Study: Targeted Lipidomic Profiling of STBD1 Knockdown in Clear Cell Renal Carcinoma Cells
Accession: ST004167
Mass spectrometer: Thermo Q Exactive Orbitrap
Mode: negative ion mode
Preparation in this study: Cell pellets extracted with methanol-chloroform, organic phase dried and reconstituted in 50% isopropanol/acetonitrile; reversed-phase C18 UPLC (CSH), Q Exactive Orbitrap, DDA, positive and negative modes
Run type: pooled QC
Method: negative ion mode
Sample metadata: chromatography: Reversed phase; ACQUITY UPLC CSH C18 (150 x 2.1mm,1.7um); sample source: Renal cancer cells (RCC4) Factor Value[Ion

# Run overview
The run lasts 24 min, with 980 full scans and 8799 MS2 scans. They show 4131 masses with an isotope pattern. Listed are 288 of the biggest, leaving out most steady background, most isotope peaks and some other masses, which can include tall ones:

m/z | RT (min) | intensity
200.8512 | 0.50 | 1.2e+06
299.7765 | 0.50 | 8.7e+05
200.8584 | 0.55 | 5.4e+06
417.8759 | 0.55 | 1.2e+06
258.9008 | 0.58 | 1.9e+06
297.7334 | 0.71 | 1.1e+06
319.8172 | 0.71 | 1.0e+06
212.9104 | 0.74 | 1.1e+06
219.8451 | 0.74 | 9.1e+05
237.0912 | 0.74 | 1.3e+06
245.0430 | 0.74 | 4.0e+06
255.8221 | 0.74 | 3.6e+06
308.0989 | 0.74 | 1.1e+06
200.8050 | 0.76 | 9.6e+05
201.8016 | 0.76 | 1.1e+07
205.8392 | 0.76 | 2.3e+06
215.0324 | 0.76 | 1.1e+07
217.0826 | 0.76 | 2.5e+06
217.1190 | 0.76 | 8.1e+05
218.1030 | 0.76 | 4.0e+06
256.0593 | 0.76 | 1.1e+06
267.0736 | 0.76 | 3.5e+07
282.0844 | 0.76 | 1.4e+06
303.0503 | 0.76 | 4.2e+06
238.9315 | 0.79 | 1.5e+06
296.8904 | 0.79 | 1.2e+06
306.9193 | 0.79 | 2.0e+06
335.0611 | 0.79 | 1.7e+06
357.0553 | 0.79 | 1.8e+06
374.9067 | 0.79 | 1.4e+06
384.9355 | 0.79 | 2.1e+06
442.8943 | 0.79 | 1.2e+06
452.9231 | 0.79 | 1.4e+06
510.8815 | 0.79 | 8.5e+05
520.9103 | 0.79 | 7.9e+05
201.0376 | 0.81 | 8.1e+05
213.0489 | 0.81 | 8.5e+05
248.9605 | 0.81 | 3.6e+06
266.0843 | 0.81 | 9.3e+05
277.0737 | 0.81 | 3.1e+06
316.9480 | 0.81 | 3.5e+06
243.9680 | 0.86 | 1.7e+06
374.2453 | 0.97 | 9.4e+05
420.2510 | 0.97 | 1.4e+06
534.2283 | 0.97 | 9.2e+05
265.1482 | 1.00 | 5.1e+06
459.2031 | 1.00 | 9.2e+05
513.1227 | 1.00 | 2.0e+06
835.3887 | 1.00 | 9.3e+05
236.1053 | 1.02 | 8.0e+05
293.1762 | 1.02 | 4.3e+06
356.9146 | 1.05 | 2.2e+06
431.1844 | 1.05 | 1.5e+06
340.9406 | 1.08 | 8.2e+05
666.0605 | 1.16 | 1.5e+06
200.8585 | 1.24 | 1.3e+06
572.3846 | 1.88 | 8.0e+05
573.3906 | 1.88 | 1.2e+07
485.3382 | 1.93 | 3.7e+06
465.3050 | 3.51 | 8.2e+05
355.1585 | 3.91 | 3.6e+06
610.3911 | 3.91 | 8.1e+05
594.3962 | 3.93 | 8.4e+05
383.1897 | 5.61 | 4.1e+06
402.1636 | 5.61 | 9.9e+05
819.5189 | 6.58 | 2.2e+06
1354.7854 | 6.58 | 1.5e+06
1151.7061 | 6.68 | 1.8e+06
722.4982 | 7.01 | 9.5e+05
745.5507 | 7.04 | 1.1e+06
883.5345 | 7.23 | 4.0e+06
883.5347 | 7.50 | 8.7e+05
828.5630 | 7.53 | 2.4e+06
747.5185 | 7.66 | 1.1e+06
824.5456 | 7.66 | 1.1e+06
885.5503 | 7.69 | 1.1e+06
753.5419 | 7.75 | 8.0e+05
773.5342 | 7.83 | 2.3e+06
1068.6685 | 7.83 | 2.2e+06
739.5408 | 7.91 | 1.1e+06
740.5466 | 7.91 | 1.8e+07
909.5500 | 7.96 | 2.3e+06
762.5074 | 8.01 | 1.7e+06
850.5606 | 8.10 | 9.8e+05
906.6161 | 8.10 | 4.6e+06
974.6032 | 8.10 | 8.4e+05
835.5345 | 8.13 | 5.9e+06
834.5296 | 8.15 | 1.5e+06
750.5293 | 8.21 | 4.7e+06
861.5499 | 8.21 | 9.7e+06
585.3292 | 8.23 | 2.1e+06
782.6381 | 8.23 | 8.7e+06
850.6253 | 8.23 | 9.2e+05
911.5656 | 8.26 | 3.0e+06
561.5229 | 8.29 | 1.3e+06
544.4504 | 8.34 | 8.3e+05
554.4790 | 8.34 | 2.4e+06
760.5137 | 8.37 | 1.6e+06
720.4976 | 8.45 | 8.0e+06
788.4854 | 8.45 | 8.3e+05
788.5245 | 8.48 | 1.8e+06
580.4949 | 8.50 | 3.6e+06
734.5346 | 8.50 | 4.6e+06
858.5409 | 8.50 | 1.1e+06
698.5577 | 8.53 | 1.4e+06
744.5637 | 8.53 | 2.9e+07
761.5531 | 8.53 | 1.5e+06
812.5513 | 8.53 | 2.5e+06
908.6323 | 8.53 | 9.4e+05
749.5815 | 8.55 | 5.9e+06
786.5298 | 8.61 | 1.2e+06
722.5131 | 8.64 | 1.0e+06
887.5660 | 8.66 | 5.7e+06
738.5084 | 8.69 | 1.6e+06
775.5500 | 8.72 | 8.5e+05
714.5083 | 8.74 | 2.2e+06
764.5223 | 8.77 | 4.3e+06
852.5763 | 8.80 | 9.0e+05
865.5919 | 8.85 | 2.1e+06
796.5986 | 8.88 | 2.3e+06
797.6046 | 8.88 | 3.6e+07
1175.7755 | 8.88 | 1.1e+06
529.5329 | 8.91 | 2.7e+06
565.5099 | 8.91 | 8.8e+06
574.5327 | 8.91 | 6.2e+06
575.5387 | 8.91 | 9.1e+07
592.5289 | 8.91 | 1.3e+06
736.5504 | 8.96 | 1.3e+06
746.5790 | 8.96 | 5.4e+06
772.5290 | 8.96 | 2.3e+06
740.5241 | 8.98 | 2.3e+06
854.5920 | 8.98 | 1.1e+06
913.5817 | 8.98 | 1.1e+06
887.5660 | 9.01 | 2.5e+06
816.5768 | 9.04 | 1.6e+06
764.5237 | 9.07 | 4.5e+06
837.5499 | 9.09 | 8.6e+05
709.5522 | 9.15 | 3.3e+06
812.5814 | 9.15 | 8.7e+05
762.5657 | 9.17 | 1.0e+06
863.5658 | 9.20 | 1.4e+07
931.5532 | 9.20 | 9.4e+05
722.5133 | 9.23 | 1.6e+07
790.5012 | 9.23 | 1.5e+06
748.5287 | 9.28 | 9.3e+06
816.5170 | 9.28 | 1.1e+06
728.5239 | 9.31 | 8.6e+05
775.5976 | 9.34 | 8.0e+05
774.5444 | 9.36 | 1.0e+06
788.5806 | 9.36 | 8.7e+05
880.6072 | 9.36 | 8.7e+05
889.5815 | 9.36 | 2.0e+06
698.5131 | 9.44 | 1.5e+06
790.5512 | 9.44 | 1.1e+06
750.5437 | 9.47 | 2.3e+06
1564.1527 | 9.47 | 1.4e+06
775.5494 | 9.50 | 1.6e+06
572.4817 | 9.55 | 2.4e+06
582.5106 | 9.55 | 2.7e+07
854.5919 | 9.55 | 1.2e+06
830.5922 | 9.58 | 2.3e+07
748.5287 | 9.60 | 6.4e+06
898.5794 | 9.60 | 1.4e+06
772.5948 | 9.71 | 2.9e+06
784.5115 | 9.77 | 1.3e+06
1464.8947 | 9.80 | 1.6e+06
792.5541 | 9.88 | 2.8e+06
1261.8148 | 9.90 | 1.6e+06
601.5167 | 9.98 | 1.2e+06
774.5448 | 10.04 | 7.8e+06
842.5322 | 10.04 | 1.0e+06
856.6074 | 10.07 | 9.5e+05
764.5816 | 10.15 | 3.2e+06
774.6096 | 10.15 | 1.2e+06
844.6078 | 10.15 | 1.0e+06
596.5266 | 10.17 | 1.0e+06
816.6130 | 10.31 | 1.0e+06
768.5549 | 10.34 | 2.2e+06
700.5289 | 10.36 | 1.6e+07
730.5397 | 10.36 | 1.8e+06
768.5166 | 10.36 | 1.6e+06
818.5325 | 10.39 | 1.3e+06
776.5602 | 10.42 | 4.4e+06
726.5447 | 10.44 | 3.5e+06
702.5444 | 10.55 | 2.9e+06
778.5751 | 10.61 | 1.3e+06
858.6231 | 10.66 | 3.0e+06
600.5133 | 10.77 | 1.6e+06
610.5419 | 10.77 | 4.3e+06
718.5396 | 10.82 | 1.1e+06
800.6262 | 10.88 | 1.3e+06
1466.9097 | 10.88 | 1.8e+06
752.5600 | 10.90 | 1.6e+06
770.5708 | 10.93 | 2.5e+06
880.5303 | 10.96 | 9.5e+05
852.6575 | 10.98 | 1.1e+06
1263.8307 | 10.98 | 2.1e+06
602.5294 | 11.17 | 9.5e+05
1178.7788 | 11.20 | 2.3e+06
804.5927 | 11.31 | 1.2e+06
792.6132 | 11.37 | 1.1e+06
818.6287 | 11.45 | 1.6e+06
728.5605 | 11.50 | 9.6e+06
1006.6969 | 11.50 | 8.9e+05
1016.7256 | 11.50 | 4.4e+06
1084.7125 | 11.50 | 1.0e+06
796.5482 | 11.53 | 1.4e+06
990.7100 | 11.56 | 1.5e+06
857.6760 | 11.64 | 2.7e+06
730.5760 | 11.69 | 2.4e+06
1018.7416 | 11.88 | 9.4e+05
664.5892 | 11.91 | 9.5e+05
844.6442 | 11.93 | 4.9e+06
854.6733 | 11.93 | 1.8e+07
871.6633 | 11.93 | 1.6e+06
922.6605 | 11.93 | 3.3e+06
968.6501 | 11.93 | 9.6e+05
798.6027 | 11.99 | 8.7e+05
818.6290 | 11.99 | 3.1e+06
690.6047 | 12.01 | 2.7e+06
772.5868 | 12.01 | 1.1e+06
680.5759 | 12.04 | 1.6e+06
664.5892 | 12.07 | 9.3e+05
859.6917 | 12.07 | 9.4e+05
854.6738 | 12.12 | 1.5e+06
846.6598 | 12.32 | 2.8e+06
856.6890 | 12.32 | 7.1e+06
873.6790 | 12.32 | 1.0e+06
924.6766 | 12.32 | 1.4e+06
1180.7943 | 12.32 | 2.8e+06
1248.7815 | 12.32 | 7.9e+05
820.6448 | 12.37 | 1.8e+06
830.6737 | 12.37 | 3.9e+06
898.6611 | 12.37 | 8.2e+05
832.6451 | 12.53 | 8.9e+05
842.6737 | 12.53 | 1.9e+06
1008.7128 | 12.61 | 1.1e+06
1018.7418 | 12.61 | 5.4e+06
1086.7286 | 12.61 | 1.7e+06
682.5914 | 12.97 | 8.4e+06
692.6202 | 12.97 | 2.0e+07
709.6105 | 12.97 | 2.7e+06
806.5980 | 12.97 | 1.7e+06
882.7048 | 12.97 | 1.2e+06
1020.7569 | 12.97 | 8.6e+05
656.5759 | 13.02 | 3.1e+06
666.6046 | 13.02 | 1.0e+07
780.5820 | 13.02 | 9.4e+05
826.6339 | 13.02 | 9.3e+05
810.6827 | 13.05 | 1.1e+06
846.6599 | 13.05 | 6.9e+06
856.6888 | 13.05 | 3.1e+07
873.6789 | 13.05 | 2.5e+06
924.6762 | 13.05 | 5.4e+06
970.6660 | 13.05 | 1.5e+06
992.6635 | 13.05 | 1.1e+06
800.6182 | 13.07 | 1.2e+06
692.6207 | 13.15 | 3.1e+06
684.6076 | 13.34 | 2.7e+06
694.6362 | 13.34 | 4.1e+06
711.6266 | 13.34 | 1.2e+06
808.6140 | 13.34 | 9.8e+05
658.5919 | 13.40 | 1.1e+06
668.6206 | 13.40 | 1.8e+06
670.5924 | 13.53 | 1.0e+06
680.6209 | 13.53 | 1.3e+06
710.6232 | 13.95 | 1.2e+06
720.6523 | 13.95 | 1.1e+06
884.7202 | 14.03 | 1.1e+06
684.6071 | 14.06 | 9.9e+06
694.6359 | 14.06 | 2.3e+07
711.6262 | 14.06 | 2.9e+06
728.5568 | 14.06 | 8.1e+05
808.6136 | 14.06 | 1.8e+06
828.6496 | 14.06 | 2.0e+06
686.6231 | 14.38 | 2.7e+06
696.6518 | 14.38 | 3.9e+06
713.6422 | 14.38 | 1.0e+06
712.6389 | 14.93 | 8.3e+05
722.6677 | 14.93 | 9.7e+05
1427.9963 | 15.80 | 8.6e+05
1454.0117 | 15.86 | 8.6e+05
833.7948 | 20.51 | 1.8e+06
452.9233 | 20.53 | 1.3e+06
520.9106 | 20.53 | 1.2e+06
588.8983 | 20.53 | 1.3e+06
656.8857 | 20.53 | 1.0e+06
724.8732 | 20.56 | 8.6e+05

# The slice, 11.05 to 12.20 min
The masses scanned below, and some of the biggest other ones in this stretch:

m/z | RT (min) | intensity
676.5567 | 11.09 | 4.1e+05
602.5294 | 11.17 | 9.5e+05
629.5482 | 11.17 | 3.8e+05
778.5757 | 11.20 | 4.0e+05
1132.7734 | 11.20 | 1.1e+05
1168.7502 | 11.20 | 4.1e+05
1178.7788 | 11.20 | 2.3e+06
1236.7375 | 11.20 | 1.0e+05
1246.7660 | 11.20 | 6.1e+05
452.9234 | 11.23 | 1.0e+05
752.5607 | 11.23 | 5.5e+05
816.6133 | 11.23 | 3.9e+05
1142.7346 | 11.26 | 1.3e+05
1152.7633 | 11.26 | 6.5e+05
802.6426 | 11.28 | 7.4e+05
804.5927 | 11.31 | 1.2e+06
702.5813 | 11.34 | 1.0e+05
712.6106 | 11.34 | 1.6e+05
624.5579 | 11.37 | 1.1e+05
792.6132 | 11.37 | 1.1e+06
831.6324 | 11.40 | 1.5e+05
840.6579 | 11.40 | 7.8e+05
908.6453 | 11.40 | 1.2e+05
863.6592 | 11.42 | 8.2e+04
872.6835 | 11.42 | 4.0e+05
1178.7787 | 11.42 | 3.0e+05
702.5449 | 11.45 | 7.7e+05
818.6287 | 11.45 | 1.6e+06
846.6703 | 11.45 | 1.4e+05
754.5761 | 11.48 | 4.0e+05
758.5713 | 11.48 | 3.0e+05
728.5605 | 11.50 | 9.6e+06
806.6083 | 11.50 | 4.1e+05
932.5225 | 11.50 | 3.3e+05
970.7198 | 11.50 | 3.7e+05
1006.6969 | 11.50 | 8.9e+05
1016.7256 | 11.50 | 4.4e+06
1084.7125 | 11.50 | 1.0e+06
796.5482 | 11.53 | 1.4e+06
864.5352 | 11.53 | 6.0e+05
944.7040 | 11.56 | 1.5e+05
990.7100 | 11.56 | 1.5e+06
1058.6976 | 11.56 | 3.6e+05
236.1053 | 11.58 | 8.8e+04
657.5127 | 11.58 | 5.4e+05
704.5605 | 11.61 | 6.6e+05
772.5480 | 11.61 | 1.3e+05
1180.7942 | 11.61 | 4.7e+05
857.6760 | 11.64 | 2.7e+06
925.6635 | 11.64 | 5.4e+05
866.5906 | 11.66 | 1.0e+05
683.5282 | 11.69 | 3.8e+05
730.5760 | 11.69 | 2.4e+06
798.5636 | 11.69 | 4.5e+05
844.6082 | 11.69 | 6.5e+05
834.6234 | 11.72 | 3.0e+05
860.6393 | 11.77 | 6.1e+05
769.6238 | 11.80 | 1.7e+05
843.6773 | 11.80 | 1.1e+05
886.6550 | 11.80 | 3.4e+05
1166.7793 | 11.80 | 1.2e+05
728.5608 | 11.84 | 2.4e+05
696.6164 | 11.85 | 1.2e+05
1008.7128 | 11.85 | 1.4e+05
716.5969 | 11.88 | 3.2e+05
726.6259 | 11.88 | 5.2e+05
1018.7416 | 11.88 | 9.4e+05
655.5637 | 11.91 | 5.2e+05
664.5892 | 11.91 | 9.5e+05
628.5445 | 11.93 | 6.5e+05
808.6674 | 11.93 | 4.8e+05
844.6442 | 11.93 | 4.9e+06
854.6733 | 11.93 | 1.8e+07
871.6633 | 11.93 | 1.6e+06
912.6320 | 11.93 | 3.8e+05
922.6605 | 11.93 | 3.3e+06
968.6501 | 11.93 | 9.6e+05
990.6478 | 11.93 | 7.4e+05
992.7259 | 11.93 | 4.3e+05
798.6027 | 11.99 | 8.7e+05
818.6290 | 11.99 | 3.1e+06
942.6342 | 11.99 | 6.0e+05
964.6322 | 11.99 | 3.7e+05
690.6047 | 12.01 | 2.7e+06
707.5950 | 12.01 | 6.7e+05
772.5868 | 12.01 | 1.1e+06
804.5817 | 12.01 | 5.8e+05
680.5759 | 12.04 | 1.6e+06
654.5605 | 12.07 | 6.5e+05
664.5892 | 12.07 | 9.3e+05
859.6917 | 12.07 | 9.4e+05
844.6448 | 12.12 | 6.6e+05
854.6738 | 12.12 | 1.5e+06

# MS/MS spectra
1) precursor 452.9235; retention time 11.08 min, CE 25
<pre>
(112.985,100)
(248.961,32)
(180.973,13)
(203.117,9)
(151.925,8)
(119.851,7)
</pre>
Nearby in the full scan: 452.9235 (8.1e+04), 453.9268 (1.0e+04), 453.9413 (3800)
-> Likely inorganic or metal-containing ion. Confidence 0.80.

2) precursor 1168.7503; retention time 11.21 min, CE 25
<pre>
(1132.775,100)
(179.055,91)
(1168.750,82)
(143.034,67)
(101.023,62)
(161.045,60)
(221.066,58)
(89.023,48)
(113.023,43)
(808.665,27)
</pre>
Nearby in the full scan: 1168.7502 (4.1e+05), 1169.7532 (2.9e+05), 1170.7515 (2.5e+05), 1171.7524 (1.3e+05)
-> Ion C60H111ClNO18-, likely [M+Cl]- of C60H111NO18; structure open. Confidence 0.74.
Peaks:
- m/z 1168.750 C60H111ClNO18- (precursor)
- m/z 1132.775 C60H110NO18-
- m/z 808.665 C48H90NO8-
- m/z 221.066 C8H13O7-
- m/z 179.055 C6H11O6-
- m/z 161.045 C6H9O5-
- m/z 143.034 C6H7O4-

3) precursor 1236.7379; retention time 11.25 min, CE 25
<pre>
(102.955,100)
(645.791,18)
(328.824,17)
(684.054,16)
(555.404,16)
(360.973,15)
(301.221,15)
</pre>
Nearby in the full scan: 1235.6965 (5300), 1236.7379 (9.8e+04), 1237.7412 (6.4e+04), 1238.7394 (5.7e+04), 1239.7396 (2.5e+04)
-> Tentative composition C61H112ClNNaO20-. Another ion of the same compound would help confirm this.

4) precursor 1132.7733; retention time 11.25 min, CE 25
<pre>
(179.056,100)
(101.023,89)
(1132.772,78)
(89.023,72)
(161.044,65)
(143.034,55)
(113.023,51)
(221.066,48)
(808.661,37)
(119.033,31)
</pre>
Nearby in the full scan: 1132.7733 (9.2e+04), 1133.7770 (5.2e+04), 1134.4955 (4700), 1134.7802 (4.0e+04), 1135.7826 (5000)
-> Comes out with scan 2, and together they fit one molecule, C60H111NO18, as [M+Cl]- there and [M-H]- here. That would make the ion C60H110NO18-.

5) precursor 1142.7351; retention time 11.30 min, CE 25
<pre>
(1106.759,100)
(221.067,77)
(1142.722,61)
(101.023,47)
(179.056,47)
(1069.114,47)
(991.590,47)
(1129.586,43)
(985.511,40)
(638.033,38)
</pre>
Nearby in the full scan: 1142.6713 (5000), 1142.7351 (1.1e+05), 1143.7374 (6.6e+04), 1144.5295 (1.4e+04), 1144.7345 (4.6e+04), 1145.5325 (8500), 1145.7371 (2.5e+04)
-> Tentative composition C58H109ClNO18-. A better scan would help confirm this.

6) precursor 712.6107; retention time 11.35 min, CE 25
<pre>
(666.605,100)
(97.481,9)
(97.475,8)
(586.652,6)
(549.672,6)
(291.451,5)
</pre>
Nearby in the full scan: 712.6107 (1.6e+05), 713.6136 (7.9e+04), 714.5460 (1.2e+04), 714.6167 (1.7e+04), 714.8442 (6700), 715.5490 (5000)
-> The ion is C42H82NO7-. Confidence 0.92.
Peaks:
- m/z 666.605 C41H80NO5-

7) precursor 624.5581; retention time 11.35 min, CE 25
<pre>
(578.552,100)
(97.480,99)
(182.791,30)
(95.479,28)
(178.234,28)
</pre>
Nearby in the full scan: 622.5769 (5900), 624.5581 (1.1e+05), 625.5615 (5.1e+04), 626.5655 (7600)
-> The ion is C38H74NO5-. A better scan would help confirm this. Some main peaks are unassigned, so the spectrum may be mixed.

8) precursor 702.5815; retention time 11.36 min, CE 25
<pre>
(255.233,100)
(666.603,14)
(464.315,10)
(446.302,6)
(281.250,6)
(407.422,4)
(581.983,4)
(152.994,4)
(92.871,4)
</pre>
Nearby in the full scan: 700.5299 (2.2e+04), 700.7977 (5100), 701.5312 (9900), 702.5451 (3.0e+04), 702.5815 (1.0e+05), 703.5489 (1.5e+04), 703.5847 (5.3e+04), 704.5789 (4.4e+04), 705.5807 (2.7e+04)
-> Losses from the precursor: HCl to 666.603. Formula candidates: C41H81ClNO5- 0.39.

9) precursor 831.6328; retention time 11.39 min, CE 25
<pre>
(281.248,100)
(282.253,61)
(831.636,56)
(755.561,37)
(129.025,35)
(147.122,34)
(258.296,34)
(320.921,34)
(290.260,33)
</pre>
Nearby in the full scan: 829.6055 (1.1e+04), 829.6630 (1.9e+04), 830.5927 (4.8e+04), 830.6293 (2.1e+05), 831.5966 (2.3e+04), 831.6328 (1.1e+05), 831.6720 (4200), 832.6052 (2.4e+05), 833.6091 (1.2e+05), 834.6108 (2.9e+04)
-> Tentative composition C46H89NO9P-. What was isolated is the M+1 isotope of that ion.

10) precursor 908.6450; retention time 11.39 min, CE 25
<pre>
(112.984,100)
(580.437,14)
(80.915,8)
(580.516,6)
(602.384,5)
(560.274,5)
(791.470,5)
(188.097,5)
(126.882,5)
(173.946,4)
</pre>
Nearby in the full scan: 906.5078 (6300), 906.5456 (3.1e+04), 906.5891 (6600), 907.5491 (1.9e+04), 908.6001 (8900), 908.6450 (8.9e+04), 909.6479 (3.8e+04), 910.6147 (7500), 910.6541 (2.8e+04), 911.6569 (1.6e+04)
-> Tentative composition C49H91NNaO12-. Another ion of the same compound would help confirm this.

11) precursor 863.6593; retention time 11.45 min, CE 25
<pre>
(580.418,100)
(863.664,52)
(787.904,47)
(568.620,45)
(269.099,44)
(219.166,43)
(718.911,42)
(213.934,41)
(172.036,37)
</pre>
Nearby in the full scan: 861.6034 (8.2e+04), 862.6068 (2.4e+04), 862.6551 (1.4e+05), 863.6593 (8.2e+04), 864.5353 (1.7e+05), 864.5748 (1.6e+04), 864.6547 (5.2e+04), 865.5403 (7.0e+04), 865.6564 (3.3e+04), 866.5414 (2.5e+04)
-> Tentative composition C47H93NO10P-. What was isolated is the M+1 isotope of that ion.

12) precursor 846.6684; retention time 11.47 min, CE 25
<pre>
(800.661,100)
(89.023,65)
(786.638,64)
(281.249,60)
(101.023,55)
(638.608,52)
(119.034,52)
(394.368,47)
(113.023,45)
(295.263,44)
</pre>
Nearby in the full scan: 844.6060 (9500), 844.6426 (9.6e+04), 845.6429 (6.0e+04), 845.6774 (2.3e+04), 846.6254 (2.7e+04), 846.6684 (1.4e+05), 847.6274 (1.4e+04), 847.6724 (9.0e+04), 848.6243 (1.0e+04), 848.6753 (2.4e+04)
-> The ion is C47H92NO11-.

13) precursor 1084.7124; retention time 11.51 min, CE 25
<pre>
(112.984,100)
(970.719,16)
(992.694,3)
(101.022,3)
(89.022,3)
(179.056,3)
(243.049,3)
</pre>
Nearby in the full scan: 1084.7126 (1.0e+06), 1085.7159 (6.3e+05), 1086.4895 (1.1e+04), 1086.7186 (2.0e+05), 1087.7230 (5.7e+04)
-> The ion is C56H103NNaO17-. Another ion of the same compound would help confirm this.

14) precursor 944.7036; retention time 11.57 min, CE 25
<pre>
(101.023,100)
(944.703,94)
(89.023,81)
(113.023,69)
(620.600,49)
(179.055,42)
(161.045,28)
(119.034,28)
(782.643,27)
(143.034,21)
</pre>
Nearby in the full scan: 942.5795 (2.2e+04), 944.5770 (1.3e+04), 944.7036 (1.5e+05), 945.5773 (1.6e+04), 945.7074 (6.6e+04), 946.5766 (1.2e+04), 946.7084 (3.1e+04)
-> The ion is C52H98NO13-.

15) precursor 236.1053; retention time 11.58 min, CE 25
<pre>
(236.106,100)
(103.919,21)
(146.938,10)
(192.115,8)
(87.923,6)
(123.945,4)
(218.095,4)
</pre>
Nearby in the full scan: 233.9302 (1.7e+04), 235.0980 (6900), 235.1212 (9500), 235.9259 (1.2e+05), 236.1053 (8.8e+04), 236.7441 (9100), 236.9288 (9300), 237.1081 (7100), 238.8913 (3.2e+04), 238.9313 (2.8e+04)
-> Likely inorganic or metal-containing ion. Confidence 0.80. The spectrum may be mixed.

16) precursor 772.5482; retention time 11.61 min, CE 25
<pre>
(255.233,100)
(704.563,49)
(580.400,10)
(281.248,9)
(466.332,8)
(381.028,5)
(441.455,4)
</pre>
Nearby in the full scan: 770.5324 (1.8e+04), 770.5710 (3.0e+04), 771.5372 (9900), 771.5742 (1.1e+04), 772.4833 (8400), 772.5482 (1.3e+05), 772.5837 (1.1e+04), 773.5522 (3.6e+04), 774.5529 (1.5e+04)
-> Tentative composition C40H80NNaO9P-. Another ion of the same compound would help confirm this. Confidence 0.50.
Peaks:
- m/z 281.248 C18H33O2-
- m/z 255.233 C16H31O2-

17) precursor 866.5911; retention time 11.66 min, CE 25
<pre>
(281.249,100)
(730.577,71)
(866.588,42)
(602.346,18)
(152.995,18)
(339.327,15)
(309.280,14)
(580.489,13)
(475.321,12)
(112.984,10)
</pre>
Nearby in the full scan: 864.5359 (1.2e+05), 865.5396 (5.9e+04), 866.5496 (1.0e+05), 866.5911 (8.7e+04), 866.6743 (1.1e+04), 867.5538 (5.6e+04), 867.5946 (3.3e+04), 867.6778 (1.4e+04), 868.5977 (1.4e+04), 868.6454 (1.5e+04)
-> Probably PS 40:1, C46H88NO10P, as [M+Na-2H]-. Another ion of the same compound would help confirm this. Confidence 0.83. The spectrum may be mixed.
Peaks:
- m/z 866.588 C46H86NNaO10P- (precursor)
- m/z 730.577 C41H81NO7P-
- m/z 602.346 C30H53NO9P-
- m/z 475.321 C32H43O3-
- m/z 339.327 C22H43O2-
- m/z 309.280 C20H37O2-
- m/z 281.249 C18H33O2-

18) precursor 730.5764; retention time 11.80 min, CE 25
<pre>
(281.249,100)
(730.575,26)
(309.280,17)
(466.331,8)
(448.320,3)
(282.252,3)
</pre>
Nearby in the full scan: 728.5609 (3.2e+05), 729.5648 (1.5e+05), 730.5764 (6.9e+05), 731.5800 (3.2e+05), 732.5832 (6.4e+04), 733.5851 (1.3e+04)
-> The ion is C41H81NO7P-. Confidence 1.00.
Peaks:
- m/z 730.575 C41H81NO7P- (precursor)
- m/z 466.331 C23H49NO6P-
- m/z 309.280 C20H37O2-
- m/z 281.249 C18H33O2-

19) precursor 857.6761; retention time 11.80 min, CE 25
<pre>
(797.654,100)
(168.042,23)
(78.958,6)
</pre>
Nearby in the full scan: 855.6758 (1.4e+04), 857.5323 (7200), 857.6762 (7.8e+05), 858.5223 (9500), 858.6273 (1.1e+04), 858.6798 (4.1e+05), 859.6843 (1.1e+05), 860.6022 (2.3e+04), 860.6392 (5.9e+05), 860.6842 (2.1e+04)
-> Lipid SM 42:2;O2 (C47H93N2O6P, [M+HCOO]-); chains and positions are not fixed. Confidence 1.00.
Peaks:
- m/z 797.654 C46H90N2O6P-
- m/z 168.042 C4H11NO4P-

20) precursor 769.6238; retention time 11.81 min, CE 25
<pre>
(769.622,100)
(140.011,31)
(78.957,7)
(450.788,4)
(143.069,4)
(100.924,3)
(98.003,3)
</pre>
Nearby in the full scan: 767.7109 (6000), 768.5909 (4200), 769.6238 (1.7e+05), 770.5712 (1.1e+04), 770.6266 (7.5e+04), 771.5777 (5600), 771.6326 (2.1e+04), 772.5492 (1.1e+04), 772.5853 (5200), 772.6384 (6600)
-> Probably PE-Cer 42:2;O2, C44H87N2O6P, as [M-H]-. Confidence 0.76.
Peaks:
- m/z 769.622 C44H86N2O6P- (precursor)
- m/z 140.011 C2H7NO4P-

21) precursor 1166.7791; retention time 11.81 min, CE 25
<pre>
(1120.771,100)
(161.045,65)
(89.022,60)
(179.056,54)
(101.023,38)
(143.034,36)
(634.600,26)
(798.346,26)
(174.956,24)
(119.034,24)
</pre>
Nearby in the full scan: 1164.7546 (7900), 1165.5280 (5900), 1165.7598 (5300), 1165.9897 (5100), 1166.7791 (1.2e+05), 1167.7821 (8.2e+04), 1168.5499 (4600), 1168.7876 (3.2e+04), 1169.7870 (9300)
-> Tentative composition C60H112NO20-. A better scan would help confirm this. Confidence 0.74.
Peaks:
- m/z 1120.771 C59H110NO18-
- m/z 179.056 C6H11O6-
- m/z 161.045 C6H9O5-
- m/z 143.034 C6H7O4-

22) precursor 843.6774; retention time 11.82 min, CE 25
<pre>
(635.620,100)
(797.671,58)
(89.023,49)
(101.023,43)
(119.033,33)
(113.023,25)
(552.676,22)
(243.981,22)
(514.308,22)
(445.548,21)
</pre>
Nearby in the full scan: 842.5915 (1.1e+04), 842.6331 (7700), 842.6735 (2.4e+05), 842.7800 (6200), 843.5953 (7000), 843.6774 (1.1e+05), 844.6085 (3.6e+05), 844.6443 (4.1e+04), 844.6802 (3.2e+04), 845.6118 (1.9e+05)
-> Tentative composition C48H92NO10-. What was isolated is the M+1 isotope of that ion.

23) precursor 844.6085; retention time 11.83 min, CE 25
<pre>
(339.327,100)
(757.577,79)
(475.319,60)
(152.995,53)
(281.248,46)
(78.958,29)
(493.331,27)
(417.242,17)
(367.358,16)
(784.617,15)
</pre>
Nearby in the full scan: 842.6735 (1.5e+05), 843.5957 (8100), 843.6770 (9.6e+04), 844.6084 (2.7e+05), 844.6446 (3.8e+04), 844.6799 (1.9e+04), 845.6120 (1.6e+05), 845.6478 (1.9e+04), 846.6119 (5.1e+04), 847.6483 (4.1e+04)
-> [M-H]- of PS 18:1_22:0, C46H88NO10P (rule-based lipid annotation).
Peaks:
- m/z 757.577 C43H82O8P-
- m/z 493.331 C28H48NO4P-•
- m/z 475.319 C25H48O6P-
- m/z 417.242 C21H38O6P-
- m/z 367.358 C24H47O2-
- m/z 339.327 C22H43O2-
- m/z 281.248 C18H33O2-
- m/z 152.995 C3H6O5P-

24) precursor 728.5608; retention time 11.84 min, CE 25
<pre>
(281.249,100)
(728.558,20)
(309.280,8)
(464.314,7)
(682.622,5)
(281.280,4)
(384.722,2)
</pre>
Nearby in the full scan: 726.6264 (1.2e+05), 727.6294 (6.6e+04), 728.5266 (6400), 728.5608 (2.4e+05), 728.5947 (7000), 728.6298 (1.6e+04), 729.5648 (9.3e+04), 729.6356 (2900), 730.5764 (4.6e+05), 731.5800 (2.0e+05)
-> The ion is C41H79NO7P-. Confidence 1.00. Likely class: Glycerophospholipids.
Peaks:
- m/z 728.558 C41H79NO7P- (precursor)
- m/z 464.314 C23H47NO6P-
- m/z 309.280 C20H37O2-
- m/z 281.249 C18H33O2-

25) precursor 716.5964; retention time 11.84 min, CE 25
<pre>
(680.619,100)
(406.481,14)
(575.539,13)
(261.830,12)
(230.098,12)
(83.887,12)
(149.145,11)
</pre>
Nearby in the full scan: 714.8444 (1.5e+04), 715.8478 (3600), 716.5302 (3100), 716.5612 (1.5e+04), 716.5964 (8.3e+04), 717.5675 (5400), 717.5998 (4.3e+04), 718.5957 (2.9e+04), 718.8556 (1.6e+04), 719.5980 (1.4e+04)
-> Losses from the precursor: HCl to 680.619. Formula candidates: C42H83ClNO5- 0.48.

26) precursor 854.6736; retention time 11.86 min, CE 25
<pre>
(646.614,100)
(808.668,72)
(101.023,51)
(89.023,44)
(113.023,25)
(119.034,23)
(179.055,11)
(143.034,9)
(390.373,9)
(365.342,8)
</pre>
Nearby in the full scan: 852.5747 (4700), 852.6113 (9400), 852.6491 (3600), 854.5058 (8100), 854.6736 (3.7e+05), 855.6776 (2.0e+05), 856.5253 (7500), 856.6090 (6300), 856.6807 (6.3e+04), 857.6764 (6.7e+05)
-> The ion is C49H92NO10-. Confidence 0.99.
Peaks:
- m/z 808.668 C48H90NO8-
- m/z 646.614 C42H80NO3-
- m/z 365.342 C24H45O2-
- m/z 179.055 C6H11O6-

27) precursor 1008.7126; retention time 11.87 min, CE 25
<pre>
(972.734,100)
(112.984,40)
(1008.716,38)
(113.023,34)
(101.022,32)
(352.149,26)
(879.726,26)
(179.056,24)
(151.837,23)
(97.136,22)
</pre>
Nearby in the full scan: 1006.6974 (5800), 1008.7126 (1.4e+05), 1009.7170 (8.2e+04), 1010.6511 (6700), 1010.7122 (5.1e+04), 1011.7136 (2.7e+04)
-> Tentative composition C54H103ClNO13-. A better scan would help confirm this.

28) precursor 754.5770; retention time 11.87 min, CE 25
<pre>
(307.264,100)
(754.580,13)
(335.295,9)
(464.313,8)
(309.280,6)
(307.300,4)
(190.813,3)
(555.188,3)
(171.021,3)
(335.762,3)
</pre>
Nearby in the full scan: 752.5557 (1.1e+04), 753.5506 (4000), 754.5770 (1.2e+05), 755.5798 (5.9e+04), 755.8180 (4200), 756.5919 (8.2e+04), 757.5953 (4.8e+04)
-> Lipid PE O-38:3 (C43H82NO7P, [M-H]-); chains and positions are not fixed. Confidence 0.96.
Peaks:
- m/z 754.580 C43H81NO7P- (precursor)
- m/z 335.295 C22H39O2-
- m/z 309.280 C20H37O2-
- m/z 307.264 C20H35O2-

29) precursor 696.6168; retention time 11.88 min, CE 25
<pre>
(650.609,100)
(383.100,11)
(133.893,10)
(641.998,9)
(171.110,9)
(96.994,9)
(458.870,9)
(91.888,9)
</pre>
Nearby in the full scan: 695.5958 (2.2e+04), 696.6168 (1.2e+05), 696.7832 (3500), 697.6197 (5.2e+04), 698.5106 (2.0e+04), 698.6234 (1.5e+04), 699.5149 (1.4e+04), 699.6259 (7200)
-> Likely inorganic or metal-containing ion. Confidence 0.65.

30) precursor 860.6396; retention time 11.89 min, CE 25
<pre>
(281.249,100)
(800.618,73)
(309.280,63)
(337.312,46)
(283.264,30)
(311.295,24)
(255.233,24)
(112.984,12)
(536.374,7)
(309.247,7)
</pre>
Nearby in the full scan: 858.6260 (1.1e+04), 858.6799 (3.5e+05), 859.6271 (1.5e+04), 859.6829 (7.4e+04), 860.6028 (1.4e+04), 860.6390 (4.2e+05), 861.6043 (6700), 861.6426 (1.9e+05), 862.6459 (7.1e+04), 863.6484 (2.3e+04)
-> [M+HCOO]- of PC 38:1, C46H90NO8P (rule-based lipid annotation).
Peaks:
- m/z 800.618 C45H87NO8P-
- m/z 337.312 C22H41O2-
- m/z 311.295 C20H39O2-
- m/z 309.280 C20H37O2-
- m/z 283.264 C18H35O2-
- m/z 281.249 C18H33O2-
- m/z 255.233 C16H31O2-

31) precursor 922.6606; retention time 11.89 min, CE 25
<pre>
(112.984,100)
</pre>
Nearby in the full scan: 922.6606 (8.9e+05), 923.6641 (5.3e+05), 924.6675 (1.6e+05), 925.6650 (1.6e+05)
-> Elutes with scan 26, and the two masses fit one molecule, C48H91NO8, as [M+HCOO]- there and [M+HCOO+HCOONa]- here. From this scan alone: Tentative composition C50H91F3NO10-. Another ion of the same compound would help confirm this.

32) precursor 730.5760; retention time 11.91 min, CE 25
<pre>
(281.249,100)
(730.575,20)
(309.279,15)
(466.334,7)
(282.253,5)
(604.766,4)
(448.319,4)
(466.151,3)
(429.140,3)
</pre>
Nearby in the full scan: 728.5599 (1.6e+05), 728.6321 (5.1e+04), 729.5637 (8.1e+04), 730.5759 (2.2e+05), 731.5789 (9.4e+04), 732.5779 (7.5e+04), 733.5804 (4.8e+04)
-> Ion C41H81NO7P-, likely [M-H]- of C41H82NO7P; structure open. Confidence 0.99. Likely class: Glycerophospholipids.
Peaks:
- m/z 730.575 C41H81NO7P- (precursor)
- m/z 309.279 C20H37O2-
- m/z 281.249 C18H33O2-

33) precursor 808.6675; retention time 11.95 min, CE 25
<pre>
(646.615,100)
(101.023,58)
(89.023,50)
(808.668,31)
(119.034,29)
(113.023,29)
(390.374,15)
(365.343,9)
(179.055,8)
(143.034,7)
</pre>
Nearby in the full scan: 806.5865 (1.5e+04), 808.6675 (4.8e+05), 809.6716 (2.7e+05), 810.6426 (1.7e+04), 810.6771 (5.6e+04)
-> Elutes with scan 26, and together they fit one molecule, C48H91NO8, as [M+HCOO]- there and [M-H]- here. Lipid HexCer 42:2;O2 (C48H91NO8, [M-H]-); chains and positions are not fixed.

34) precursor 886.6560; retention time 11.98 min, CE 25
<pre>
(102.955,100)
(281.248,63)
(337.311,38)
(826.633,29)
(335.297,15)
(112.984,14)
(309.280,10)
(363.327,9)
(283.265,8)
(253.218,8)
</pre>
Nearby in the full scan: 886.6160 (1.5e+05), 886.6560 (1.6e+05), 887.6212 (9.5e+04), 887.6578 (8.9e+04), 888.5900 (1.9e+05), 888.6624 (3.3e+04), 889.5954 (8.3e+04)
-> Level 3: PC 18:1_22:1 | C48H92NO8P | [M+HCOO]-.
Peaks:
- m/z 826.633 C47H89NO8P-
- m/z 363.327 C24H43O2-
- m/z 337.311 C22H41O2-
- m/z 309.280 C20H37O2-
- m/z 281.248 C18H33O2-
- m/z 253.218 C16H29O2-

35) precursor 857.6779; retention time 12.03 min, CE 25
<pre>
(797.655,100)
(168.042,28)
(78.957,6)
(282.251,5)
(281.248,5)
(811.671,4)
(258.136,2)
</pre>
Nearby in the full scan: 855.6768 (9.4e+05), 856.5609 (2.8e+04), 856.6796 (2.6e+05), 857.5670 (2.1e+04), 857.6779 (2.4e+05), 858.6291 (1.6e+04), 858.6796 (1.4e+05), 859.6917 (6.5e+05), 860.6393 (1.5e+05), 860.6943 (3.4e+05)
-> Fragments are those of a sphingomyelin. Mass fits SM 42:2;O2, C47H93N2O6P, as [M+HCOO]-. Only the total of carbons and double bonds is known.
Peaks:
- m/z 811.671 C47H92N2O6P-
- m/z 797.655 C46H90N2O6P-
- m/z 281.248 C18H33O2-
- m/z 168.042 C4H11NO4P-

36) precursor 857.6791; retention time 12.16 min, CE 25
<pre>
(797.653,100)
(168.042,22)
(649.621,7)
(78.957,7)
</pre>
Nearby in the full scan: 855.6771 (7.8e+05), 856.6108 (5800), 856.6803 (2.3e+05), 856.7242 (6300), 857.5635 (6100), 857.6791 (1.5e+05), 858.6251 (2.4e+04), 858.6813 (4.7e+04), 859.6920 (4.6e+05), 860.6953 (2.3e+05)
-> Lipid SM 42:2;O2 (C47H93N2O6P, [M+HCOO]-); chains and positions are not fixed. Confidence 1.00.
Peaks:
- m/z 797.653 C46H90N2O6P-
- m/z 168.042 C4H11NO4P-

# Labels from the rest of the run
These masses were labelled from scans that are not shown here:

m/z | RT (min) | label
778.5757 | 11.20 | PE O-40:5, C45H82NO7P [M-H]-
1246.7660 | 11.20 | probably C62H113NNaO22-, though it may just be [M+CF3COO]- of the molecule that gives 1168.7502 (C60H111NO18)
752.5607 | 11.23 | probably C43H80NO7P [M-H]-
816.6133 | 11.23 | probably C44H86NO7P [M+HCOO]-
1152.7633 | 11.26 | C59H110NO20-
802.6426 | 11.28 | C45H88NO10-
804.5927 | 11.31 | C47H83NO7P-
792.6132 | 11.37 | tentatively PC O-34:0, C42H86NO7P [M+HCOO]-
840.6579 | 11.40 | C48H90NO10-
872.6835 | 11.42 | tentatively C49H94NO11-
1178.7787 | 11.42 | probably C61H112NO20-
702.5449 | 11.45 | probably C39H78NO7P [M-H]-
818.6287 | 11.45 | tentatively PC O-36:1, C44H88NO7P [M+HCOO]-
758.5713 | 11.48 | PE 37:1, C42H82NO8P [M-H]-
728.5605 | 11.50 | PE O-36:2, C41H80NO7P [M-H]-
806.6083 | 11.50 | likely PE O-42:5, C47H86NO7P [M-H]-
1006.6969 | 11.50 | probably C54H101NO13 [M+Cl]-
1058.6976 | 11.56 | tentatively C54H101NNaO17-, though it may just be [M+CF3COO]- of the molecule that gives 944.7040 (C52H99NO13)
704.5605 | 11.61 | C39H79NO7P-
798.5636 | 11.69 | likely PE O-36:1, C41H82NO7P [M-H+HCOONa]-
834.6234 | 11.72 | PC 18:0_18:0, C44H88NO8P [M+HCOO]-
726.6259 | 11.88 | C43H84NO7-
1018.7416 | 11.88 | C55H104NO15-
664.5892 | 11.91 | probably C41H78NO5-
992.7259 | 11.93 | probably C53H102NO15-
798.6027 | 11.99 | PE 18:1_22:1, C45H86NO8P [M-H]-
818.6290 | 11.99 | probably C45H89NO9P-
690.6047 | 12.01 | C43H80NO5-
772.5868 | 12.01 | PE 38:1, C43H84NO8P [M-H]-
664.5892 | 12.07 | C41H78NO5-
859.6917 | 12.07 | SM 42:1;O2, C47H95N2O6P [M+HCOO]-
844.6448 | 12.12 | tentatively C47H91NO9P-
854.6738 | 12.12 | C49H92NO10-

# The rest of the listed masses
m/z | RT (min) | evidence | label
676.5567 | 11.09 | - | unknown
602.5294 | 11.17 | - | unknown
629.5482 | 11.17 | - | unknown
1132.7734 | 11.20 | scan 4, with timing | probably [M-H]- of the molecule that gives 1168.7502 (C60H111NO18)
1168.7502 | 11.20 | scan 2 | probably C60H111NO18 [M+Cl]-
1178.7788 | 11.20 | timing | probably [M+HCOO]- of the molecule that gives 1168.7502 (C60H111NO18)
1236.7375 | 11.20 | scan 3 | tentatively C61H112ClNNaO20-
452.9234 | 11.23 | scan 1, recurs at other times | probably an inorganic or metal-containing ion (perhaps background, or a peak's tail)
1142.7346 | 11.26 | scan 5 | tentatively C58H109ClNO18-
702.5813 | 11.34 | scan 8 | unknown
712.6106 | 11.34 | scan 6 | C42H82NO7-
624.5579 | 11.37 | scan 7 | probably C38H74NO5- (the spectrum may be mixed)
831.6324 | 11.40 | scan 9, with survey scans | probably an isotope peak of 830.6293
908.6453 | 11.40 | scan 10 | tentatively C49H91NNaO12-
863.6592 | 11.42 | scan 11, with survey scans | probably an isotope peak of 862.6549
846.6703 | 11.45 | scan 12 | probably C47H92NO11-
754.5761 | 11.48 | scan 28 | PE O-38:3, C43H82NO7P [M-H]-
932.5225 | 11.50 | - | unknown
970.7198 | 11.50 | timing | probably [M-H]- of the molecule that gives 1006.6969 (C54H101NO13)
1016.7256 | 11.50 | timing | probably [M+HCOO]- of the molecule that gives 1006.6969 (C54H101NO13)
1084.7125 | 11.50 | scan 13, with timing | probably C56H103NNaO17-, though it may just be [M+CF3COO]- of the molecule that gives 1006.6969 (C54H101NO13)
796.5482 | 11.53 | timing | probably [M-H+HCOONa]- of the molecule that gives 728.5605 (PE O-36:2)
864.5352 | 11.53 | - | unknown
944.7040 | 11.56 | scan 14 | probably C52H98NO13-, which with 990.7100 fits [M-H]- of C52H99NO13
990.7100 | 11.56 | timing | probably [M+HCOO]- of the molecule that gives 944.7040 (C52H99NO13)
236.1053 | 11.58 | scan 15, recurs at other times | probably an inorganic or metal-containing ion (perhaps background, or a peak's tail)
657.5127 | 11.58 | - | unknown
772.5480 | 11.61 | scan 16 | tentatively C40H80NNaO9P-
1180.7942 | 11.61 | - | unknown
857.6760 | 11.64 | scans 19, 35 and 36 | SM 42:2;O2, C47H93N2O6P [M+HCOO]-
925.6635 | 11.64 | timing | probably [M+HCOO+HCOONa]- of the molecule that gives 857.6760 (SM 42:2;O2)
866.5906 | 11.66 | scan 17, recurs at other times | likely PS 40:1, C46H88NO10P [M+Na-2H]- (the spectrum may be mixed) (perhaps background, or a peak's tail)
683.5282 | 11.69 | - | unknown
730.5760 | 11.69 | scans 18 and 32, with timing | probably [M-H]- of the molecule that gives 798.5636 (likely PE O-36:1)
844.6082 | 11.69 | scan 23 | PS 18:1_22:0, C46H88NO10P [M-H]-
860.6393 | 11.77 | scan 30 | PC 38:1, C46H90NO8P [M+HCOO]-
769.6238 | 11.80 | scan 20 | likely PE-Cer 42:2;O2, C44H87N2O6P [M-H]-
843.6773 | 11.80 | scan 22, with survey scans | probably an isotope peak of 842.6735
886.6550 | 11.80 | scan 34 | PC 18:1_22:1, C48H92NO8P [M+HCOO]-
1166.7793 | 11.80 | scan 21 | tentatively C60H112NO20-
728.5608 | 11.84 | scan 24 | C41H79NO7P-
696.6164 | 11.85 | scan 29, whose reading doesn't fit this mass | unknown
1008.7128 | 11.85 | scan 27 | tentatively C54H103ClNO13-
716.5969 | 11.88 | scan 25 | unknown
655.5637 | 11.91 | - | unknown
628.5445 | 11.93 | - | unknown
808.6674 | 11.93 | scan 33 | likely HexCer 42:2;O2, C48H91NO8 [M-H]-
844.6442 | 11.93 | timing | probably [M+Cl]- of the molecule that gives 808.6674 (likely HexCer 42:2;O2)
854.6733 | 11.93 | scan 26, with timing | probably [M+HCOO]- of the molecule that gives 808.6674 (likely HexCer 42:2;O2)
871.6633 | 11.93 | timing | probably [M+NO3]- of the molecule that gives 808.6674 (likely HexCer 42:2;O2)
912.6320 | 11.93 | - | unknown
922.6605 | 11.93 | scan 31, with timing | probably [M+CF3COO]- of the molecule that gives 808.6674 (likely HexCer 42:2;O2)
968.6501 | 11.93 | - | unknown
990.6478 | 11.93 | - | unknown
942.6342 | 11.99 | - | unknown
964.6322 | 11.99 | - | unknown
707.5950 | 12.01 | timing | probably [M+NO3]- of the molecule that gives 690.6047 (C42H79NO3)
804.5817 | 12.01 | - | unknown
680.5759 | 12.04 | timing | probably [M+Cl]- of the molecule that gives 690.6047 (C42H79NO3)
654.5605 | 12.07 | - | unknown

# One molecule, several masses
- At 11.20 min, 3 masses probably come from one molecule, C60H111NO18: 1168.7502 [M+Cl]-, 1132.7734 [M-H]- and 1178.7788 [M+HCOO]-.
- At 11.50 min, 2 masses probably come from one molecule, PE O-36:2 (C41H80NO7P): 728.5605 [M-H]- and 796.5482 [M-H+HCOONa]-.
- At 11.50 min, 3 masses probably come from one molecule, C54H101NO13: 1006.6969 [M+Cl]-, 970.7198 [M-H]- and 1016.7256 [M+HCOO]-.
- At 11.56 min, 2 masses probably come from one molecule, C52H99NO13: 944.7040 [M-H]- and 990.7100 [M+HCOO]-.
- At 11.64 min, 2 masses probably come from one molecule, SM 42:2;O2 (C47H93N2O6P): 857.6760 [M+HCOO]- and 925.6635 [M+HCOO+HCOONa]-.
- At 11.69 min, 2 masses probably come from one molecule, likely PE O-36:1 (C41H82NO7P): 798.5636 [M-H+HCOONa]- and 730.5760 [M-H]-.
- At 11.93 min, 5 masses probably come from one molecule, likely HexCer 42:2;O2 (C48H91NO8): 808.6674 [M-H]-, 854.6733 [M+HCOO]-, 844.6442 [M+Cl]-, 871.6633 [M+NO3]- and 922.6605 [M+CF3COO]-.
- At 12.01 min, 3 masses probably come from one molecule, C42H79NO3: 690.6047 [M+HCOO]-, 680.5759 [M+Cl]- and 707.5950 [M+NO3]-.